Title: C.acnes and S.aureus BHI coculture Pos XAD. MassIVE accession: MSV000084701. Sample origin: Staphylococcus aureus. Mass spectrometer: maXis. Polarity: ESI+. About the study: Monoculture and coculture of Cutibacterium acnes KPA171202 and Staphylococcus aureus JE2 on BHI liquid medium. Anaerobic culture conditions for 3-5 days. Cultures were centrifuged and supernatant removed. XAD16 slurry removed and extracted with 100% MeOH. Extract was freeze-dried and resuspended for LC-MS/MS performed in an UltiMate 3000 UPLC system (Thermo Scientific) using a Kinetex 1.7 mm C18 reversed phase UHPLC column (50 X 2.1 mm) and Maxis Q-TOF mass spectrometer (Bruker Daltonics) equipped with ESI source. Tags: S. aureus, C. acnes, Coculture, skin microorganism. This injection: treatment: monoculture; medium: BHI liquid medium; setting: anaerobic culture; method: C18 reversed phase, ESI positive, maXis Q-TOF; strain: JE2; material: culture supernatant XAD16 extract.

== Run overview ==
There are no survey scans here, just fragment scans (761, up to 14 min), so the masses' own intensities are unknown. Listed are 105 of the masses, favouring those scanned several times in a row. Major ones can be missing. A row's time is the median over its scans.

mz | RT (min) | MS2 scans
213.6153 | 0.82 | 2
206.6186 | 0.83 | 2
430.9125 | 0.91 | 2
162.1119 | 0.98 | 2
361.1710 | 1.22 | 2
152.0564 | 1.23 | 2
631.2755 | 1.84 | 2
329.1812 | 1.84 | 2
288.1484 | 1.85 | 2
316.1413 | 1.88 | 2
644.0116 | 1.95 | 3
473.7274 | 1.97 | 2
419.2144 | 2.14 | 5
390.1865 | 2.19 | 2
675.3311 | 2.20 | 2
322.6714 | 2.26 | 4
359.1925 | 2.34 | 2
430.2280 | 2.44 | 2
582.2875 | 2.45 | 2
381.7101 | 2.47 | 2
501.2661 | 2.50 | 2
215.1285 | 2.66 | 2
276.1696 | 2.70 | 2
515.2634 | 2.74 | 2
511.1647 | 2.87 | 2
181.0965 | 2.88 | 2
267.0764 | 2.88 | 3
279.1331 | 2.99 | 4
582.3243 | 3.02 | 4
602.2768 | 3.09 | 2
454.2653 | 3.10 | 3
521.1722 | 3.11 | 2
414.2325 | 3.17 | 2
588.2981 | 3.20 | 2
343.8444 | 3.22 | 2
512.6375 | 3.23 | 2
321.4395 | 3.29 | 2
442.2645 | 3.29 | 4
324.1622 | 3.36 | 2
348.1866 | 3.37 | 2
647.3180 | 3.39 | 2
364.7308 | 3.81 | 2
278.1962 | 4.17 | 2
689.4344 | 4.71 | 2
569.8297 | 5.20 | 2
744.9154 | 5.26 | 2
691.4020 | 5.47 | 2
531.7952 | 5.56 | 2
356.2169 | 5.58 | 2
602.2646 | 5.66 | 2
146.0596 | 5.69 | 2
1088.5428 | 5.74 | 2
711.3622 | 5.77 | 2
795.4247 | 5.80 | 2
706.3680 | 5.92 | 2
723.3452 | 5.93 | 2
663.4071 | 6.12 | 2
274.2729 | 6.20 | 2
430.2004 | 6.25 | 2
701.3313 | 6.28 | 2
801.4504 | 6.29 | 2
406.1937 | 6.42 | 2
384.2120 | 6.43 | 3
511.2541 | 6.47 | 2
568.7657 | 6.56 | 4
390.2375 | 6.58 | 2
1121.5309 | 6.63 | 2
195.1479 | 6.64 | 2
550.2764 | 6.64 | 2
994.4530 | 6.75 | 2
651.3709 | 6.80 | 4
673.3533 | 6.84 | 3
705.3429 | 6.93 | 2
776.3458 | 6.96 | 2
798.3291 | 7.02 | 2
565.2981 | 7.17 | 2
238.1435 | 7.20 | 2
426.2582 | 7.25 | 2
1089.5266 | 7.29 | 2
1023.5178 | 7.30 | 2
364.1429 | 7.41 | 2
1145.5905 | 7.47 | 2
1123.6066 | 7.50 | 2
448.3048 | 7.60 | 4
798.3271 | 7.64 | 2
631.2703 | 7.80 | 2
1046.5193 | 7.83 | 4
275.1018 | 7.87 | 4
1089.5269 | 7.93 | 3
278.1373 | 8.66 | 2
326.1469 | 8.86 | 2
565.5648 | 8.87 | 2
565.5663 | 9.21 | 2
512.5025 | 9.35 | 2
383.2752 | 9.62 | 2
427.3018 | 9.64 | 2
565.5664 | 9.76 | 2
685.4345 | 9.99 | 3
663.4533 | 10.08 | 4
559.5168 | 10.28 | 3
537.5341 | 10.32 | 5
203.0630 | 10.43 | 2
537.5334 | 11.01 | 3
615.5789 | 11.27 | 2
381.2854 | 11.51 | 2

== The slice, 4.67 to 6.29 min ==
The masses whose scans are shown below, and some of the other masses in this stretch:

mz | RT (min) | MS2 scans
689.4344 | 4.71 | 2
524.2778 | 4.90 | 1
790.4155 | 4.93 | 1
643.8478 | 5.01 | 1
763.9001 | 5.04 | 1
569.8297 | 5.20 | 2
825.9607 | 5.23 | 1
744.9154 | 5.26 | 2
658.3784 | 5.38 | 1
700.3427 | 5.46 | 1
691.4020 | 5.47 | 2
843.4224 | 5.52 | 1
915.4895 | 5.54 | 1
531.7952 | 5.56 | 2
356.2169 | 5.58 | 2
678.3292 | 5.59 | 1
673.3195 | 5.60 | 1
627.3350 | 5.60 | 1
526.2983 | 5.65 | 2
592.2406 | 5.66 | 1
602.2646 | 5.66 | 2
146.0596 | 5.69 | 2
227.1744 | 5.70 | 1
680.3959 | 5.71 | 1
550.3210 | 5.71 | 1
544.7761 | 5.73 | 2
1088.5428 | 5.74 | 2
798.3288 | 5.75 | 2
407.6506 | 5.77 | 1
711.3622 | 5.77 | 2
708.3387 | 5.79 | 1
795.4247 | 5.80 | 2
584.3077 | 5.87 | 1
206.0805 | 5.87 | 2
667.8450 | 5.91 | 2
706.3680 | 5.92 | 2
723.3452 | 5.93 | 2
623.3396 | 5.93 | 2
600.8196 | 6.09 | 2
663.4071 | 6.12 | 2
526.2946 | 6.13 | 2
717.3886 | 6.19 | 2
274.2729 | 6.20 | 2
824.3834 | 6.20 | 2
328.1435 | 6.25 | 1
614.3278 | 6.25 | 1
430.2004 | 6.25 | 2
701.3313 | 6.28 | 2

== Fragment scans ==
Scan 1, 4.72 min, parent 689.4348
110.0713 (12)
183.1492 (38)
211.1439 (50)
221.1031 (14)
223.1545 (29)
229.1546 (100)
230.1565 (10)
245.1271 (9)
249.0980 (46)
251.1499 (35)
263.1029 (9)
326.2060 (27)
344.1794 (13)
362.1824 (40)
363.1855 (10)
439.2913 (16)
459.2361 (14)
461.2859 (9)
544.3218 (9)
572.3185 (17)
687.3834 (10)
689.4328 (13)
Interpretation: Tentatively CC(C)CC(N)C(=O)NC(Cc1cnc[nH]1)C(=O)NC(CC(C)C)C(=O)N1CCCC1C(=O)NC(CC(C)C)C(=O)N1CCCC1C(=O)O or a related isomer (C34H56N8O7, [M+H]+). Estimated probability 0.50.
Peaks:
  110.0713 = C5H8N3+
  183.1492 = C10H19N2O+
  211.1439 = C11H19N2O2+
  221.1031 = C10H13N4O2+
  229.1546 = C11H21N2O3+
  245.1271 = C14H17N2O2+
  326.2060 = C16H28N3O4+
  362.1824 = C17H24N5O4+
  461.2859 = C23H37N6O4+
  544.3218 = C27H42N7O5+
  572.3185 = C28H42N7O6+
  689.4328 = C34H57N8O7+ precursor
Possible structures for C34H56N8O7 [M+H]+ (probability):
  CC(C)CC(N)C(=O)NC(Cc1cnc[nH]1)C(=O)NC(CC(C)C)C(=O)N1CCCC1C(=O)NC(CC(C)C)C(=O)N1CCCC1C(=O)O 13%
  CC(C)CC(NC(=O)C1CCCN1C(=O)C(CC(C)C)NC(=O)C1CCCN1C(=O)C(CC(C)C)NC(=O)C(N)Cc1cnc[nH]1)C(=O)O 4%
  none of these 83%

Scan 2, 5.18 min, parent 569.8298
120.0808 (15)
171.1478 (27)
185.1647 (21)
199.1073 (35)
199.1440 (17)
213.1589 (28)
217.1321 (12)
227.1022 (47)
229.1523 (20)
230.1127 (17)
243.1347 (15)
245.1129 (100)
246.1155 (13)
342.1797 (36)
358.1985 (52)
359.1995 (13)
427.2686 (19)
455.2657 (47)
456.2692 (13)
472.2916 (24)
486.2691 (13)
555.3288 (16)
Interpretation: Fragments with one fitting formula: 120.0808 C8H10N+. Possible markers: 120.0808 (phenylalanine immonium). Formula: undetermined. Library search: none.

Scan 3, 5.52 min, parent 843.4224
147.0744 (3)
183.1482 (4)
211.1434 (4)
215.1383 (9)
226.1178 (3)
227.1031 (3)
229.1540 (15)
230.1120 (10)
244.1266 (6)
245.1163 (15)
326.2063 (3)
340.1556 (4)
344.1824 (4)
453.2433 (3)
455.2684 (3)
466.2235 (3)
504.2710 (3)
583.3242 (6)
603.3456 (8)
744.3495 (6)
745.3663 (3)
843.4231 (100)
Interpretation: Ion C38H60N8NaO12+, likely [M+Na]+ of C38H60N8O12; structure open. This ion alone may not settle the call. Estimated probability 0.79.
Peaks:
  183.1482 = C10H19N2O+
  211.1434 = C11H19N2O2+
  215.1383 = C10H19N2O3+
  226.1178 = C10H16N3O3+
  229.1540 = C11H21N2O3+
  245.1163 = C15H17O3+
  744.3495 = C33H51N7NaO11+
  843.4231 = C38H60N8NaO12+ precursor

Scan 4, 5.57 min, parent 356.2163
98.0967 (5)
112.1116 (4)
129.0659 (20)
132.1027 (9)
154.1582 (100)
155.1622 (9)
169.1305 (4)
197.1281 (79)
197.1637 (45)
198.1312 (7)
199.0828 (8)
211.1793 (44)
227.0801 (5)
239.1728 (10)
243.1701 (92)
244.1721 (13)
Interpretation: Best ion formula, uncertain: C17H30N3O5+. Estimated probability 0.66.
Peaks:
  98.0967 = C6H12N+
  112.1116 = C7H14N+
  129.0659 = C5H9N2O2+
  132.1027 = C6H14NO2+
  154.1582 = C10H20N+
  197.1281 = C10H17N2O2+
  197.1637 = C11H21N2O+
  211.1793 = C12H23N2O+
  243.1701 = C12H23N2O3+

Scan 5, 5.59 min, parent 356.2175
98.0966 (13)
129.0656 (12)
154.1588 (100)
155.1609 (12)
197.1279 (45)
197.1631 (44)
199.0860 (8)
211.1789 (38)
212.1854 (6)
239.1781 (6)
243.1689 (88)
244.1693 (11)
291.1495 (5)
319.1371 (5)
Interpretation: Best ion formula, uncertain: C17H30N3O5+. Estimated probability 0.66.
Peaks:
  98.0966 = C6H12N+
  129.0656 = C5H9N2O2+
  154.1588 = C10H20N+
  197.1279 = C10H17N2O2+
  211.1789 = C12H23N2O+
  243.1689 = C12H23N2O3+

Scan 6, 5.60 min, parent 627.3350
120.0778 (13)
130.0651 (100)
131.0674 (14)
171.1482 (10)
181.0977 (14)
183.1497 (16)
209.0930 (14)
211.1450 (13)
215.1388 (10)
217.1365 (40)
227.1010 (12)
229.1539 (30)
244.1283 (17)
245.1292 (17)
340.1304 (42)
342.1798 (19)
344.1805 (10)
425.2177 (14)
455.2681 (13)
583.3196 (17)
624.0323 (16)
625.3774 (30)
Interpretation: Fragments with one fitting formula: 130.0651 C9H8N+. Possible markers: 130.0651 (indole methylene). Formula: undetermined. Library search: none.

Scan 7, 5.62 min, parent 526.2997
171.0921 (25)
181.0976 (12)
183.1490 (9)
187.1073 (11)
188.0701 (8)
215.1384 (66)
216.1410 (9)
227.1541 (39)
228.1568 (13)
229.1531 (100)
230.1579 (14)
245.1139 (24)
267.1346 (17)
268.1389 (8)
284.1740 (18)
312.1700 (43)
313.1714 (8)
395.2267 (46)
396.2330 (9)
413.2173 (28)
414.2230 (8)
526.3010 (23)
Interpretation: Formula: undetermined. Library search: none.

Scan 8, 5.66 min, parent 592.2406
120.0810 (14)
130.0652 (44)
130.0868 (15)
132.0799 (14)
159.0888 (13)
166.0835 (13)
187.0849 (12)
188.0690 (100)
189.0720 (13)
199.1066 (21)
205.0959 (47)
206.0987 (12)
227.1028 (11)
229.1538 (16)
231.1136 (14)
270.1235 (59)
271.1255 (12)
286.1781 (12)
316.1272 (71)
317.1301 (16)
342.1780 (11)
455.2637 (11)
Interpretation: Best ion formula, uncertain: C30H34N5O8+. Estimated probability 0.57.
Peaks:
  120.0810 = C8H10N+
  130.0652 = C9H8N+
  130.0868 = C6H12NO2+
  132.0799 = C9H10N+
  187.0849 = C9H9N5+•
  188.0690 = C9H8N4O+•
  199.1066 = C9H15N2O3+
  205.0959 = C11H13N2O2+
  227.1028 = C10H15N2O4+
  229.1538 = C11H21N2O3+
  231.1136 = C13H15N2O2+
  270.1235 = C15H16N3O2+
  316.1272 = C16H18N3O4+
Possible structures (probability):
  O=C(O)CCC(NC(=O)C(Cc1c[nH]c2ccccc12)NC(=O)C1CCC(=O)N1)C(=O)NC(Cc1ccccc1)C(=O)O as [M+H]+ (in silico) 6%
  NC(CCC(=O)O)C(=O)NC(Cc1c[nH]c2ccccc12)C(=O)NC(CCC(=O)O)C(=O)NC(Cc1ccccc1)C(=O)O as [M+H-H2O]+ (in silico) 4%
  none of these 90%

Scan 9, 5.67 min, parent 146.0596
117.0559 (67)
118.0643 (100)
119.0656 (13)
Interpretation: Best ion formula, uncertain: C9H8NO+. This scan alone may not settle the call. Estimated probability 0.81.
Peaks:
  118.0643 = C8H8N+

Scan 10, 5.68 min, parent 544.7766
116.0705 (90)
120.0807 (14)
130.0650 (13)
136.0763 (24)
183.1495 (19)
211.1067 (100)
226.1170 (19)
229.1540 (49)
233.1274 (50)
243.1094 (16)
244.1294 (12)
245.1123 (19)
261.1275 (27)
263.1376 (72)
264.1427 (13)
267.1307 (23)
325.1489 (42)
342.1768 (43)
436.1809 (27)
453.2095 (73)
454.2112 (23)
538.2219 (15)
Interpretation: Fragments with one fitting formula: 136.0763 C8H10NO+, 130.0650 C9H8N+, 120.0807 C8H10N+, 116.0705 C5H10NO2+. Possible markers: 136.0763 (tyrosine immonium). Formula: undetermined. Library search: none.

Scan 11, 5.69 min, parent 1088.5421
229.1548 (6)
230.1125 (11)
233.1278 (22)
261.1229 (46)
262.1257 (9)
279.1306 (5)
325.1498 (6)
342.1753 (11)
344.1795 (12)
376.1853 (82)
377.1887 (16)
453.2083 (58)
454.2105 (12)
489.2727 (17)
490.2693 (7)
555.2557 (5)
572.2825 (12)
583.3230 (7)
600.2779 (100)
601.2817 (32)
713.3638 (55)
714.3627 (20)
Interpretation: Best ion formula, uncertain: C53H74N11O14+. Estimated probability 0.52.
Peaks:
  229.1548 = C11H21N2O3+
  230.1125 = C9H16N3O4+
  233.1278 = C13H17N2O2+
  261.1229 = C14H17N2O3+

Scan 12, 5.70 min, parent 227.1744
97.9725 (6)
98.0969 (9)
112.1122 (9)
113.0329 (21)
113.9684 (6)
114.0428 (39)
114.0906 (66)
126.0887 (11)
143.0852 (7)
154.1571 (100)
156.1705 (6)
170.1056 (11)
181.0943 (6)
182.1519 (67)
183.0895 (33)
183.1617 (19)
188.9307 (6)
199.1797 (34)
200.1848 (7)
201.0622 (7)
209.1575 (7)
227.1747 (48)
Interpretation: Best ion formula, uncertain: C12H23N2O2+. This spectrum alone may not be enough to confirm it. Some main peaks are unassigned, so the spectrum may be mixed.

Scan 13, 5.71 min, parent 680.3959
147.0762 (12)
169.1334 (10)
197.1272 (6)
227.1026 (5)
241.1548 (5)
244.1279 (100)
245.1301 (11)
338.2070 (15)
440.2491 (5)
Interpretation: Ion C32H54N7O9+, likely [M+H]+ of C32H53N7O9; structure open. Estimated probability 0.83.
Peaks:
  147.0762 = C5H11N2O3+
  169.1334 = C9H17N2O+
  197.1272 = C10H17N2O2+
  241.1548 = C12H21N2O3+
  244.1279 = C10H18N3O4+
  440.2491 = C20H34N5O6+

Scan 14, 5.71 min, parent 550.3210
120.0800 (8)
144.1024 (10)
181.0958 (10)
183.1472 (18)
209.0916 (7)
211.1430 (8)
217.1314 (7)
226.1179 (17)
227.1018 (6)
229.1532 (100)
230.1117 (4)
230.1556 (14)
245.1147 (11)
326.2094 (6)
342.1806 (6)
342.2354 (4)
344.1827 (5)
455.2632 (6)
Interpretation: Fragments with one fitting formula: 144.1024 C7H14NO2+, 120.0800 C8H10N+. Formula: undetermined. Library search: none.

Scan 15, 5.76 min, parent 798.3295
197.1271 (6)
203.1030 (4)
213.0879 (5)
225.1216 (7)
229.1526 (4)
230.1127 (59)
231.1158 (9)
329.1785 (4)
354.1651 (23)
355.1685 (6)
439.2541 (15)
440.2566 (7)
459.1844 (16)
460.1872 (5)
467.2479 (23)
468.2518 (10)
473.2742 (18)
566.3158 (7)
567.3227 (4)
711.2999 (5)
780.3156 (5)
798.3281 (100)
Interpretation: Best ion formula, uncertain: C35H49N7NaO13+. Estimated probability 0.51.
Peaks:
  229.1526 = C9H22N2NaO3+
  711.2999 = C34H43N6O11+
  780.3156 = C35H47N7NaO12+
  798.3281 = C35H49N7NaO13+ precursor

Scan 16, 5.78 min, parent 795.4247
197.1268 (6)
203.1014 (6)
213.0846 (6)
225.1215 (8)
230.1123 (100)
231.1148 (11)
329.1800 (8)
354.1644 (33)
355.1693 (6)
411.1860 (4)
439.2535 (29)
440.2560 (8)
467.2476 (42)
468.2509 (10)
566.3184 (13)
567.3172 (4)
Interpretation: Ion C36H59N8O12+, likely [M+H]+ of C36H58N8O12; structure open. Estimated probability 0.79.
Peaks:
  203.1014 = C8H15N2O4+
  230.1123 = C9H16N3O4+
Possible structures for C36H58N8O12 [M+H]+ (probability):
  CCC(C)C(NC(=O)C(CCC(=O)O)NC(=O)C(CC(C)C)NC(=O)C1CCC(=O)N1)C(=O)NC(C(=O)N1CCCC1C(=O)NC(CC(N)=O)C(=O)O)C(C)C (in silico) 8%
  CCC(C)C(NC(=O)C1CCC(=O)N1)C(=O)NC(CCC(=O)O)C(=O)NC(C(=O)NC(C(=O)N1CCCC1C(=O)NC(CC(N)=O)C(=O)O)C(C)C)C(C)CC (in silico) 3%
  none of these 89%

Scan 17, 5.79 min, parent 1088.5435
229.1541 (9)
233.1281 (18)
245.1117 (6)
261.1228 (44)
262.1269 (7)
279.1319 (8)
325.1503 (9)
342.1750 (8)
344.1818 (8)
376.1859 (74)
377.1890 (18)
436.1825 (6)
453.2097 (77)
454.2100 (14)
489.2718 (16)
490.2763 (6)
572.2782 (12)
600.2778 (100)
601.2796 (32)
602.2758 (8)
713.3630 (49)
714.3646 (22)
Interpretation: Best ion formula, uncertain: C53H74N11O14+. Estimated probability 0.52.
Peaks:
  229.1541 = C11H21N2O3+
  233.1281 = C13H17N2O2+
  245.1117 = C10H17N2O5+
  261.1228 = C14H17N2O3+

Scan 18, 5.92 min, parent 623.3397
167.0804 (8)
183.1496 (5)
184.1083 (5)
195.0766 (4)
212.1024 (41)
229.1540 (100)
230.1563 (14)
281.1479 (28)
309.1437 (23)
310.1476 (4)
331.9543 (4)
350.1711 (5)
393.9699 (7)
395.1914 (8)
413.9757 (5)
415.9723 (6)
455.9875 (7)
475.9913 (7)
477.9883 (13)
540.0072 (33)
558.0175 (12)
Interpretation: Best ion formula, uncertain: C29H47N6O9+. Estimated probability 0.65.
Peaks:
  167.0804 = C8H11N2O2+
  183.1496 = C10H19N2O+
  184.1083 = C8H14N3O2+
  195.0766 = C9H11N2O3+
  212.1024 = C9H14N3O3+
  229.1540 = C11H21N2O3+
  350.1711 = C17H24N3O5+
  395.1914 = C18H27N4O6+

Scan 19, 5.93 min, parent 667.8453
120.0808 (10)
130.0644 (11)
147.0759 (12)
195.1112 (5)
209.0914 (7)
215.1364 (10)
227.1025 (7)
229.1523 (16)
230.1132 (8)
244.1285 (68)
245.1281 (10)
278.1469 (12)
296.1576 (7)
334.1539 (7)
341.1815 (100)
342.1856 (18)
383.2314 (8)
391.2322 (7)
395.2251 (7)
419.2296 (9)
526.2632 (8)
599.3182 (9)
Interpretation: Fragments with one fitting formula: 147.0759 C5H11N2O3+, 130.0644 C9H8N+, 120.0808 C8H10N+. Formula: undetermined. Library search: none.

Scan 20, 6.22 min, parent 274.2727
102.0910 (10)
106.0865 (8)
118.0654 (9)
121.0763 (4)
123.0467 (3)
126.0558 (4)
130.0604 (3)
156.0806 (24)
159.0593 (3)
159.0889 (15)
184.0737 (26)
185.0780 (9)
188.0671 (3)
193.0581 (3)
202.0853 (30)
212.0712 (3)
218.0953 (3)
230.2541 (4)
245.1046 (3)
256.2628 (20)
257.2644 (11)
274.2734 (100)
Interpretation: Precursor loses H2O to 256.2628. Fragments with one fitting formula: 106.0865 C4H12NO2+. Formula: undetermined. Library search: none.

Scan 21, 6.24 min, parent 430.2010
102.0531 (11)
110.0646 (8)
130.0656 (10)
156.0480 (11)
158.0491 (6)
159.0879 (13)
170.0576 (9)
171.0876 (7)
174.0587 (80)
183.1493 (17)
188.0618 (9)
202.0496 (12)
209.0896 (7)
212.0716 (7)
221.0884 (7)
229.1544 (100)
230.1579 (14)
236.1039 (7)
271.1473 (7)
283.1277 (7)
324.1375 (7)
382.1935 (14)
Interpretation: Best ion formula, uncertain: C19H32N3O6S+. This scan alone may not settle the call. Estimated probability 0.72.
Peaks:
  130.0656 = C9H8N+
  156.0480 = C7H10NOS+
  174.0587 = C7H12NO2S+
  183.1493 = C10H19N2O+
  229.1544 = C11H21N2O3+
  271.1473 = C13H23N2O2S+
  283.1277 = C13H19N2O5+
  324.1375 = C15H22N3O3S+

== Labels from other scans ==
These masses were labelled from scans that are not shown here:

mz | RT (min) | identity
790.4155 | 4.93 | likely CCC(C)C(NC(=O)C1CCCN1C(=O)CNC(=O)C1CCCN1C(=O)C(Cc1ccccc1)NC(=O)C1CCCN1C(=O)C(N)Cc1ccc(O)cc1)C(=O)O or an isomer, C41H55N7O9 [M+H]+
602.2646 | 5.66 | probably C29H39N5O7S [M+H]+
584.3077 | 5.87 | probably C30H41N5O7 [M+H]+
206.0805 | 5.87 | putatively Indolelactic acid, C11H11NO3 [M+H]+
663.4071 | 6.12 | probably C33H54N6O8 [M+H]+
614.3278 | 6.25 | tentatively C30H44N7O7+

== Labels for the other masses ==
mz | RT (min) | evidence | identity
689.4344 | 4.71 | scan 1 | tentatively CC(C)CC(N)C(=O)NC(Cc1cnc[nH]1)C(=O)NC(CC(C)C)C(=O)N1CCCC1C(=O)NC(CC(C)C)C(=O)N1CCCC1C(=O)O or an isomer, C34H56N8O7 [M+H]+
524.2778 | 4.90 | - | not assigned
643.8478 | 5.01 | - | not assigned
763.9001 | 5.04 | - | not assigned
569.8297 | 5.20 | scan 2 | not assigned
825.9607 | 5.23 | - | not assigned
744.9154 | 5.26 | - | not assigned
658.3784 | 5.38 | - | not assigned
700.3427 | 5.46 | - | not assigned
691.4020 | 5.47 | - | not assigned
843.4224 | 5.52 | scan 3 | probably C38H60N8O12 [M+Na]+
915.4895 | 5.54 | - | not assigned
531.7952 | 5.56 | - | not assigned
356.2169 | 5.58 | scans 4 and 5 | tentatively C17H30N3O5+
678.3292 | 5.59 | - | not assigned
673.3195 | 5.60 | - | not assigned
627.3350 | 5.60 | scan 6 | not assigned
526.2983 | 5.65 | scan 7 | not assigned
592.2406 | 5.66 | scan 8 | tentatively C30H34N5O8+
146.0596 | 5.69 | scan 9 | tentatively C9H8NO+
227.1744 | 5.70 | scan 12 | tentatively C12H23N2O2+ (the spectrum may be mixed)
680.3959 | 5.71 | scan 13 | probably C32H53N7O9 [M+H]+
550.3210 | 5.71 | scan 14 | not assigned
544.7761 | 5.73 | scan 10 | not assigned
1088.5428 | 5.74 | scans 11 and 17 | tentatively C53H74N11O14+
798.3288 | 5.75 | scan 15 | tentatively C35H49N7NaO13+
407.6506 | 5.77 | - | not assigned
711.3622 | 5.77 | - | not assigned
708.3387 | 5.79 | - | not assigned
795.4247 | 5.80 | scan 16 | probably C36H58N8O12 [M+H]+
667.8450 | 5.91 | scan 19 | not assigned
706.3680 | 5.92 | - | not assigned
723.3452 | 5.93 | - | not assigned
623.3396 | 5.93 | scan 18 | tentatively C29H47N6O9+
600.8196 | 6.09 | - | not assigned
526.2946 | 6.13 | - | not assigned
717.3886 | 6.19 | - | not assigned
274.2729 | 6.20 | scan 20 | not assigned
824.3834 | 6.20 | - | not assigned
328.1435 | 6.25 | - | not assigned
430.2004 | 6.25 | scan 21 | tentatively C19H32N3O6S+
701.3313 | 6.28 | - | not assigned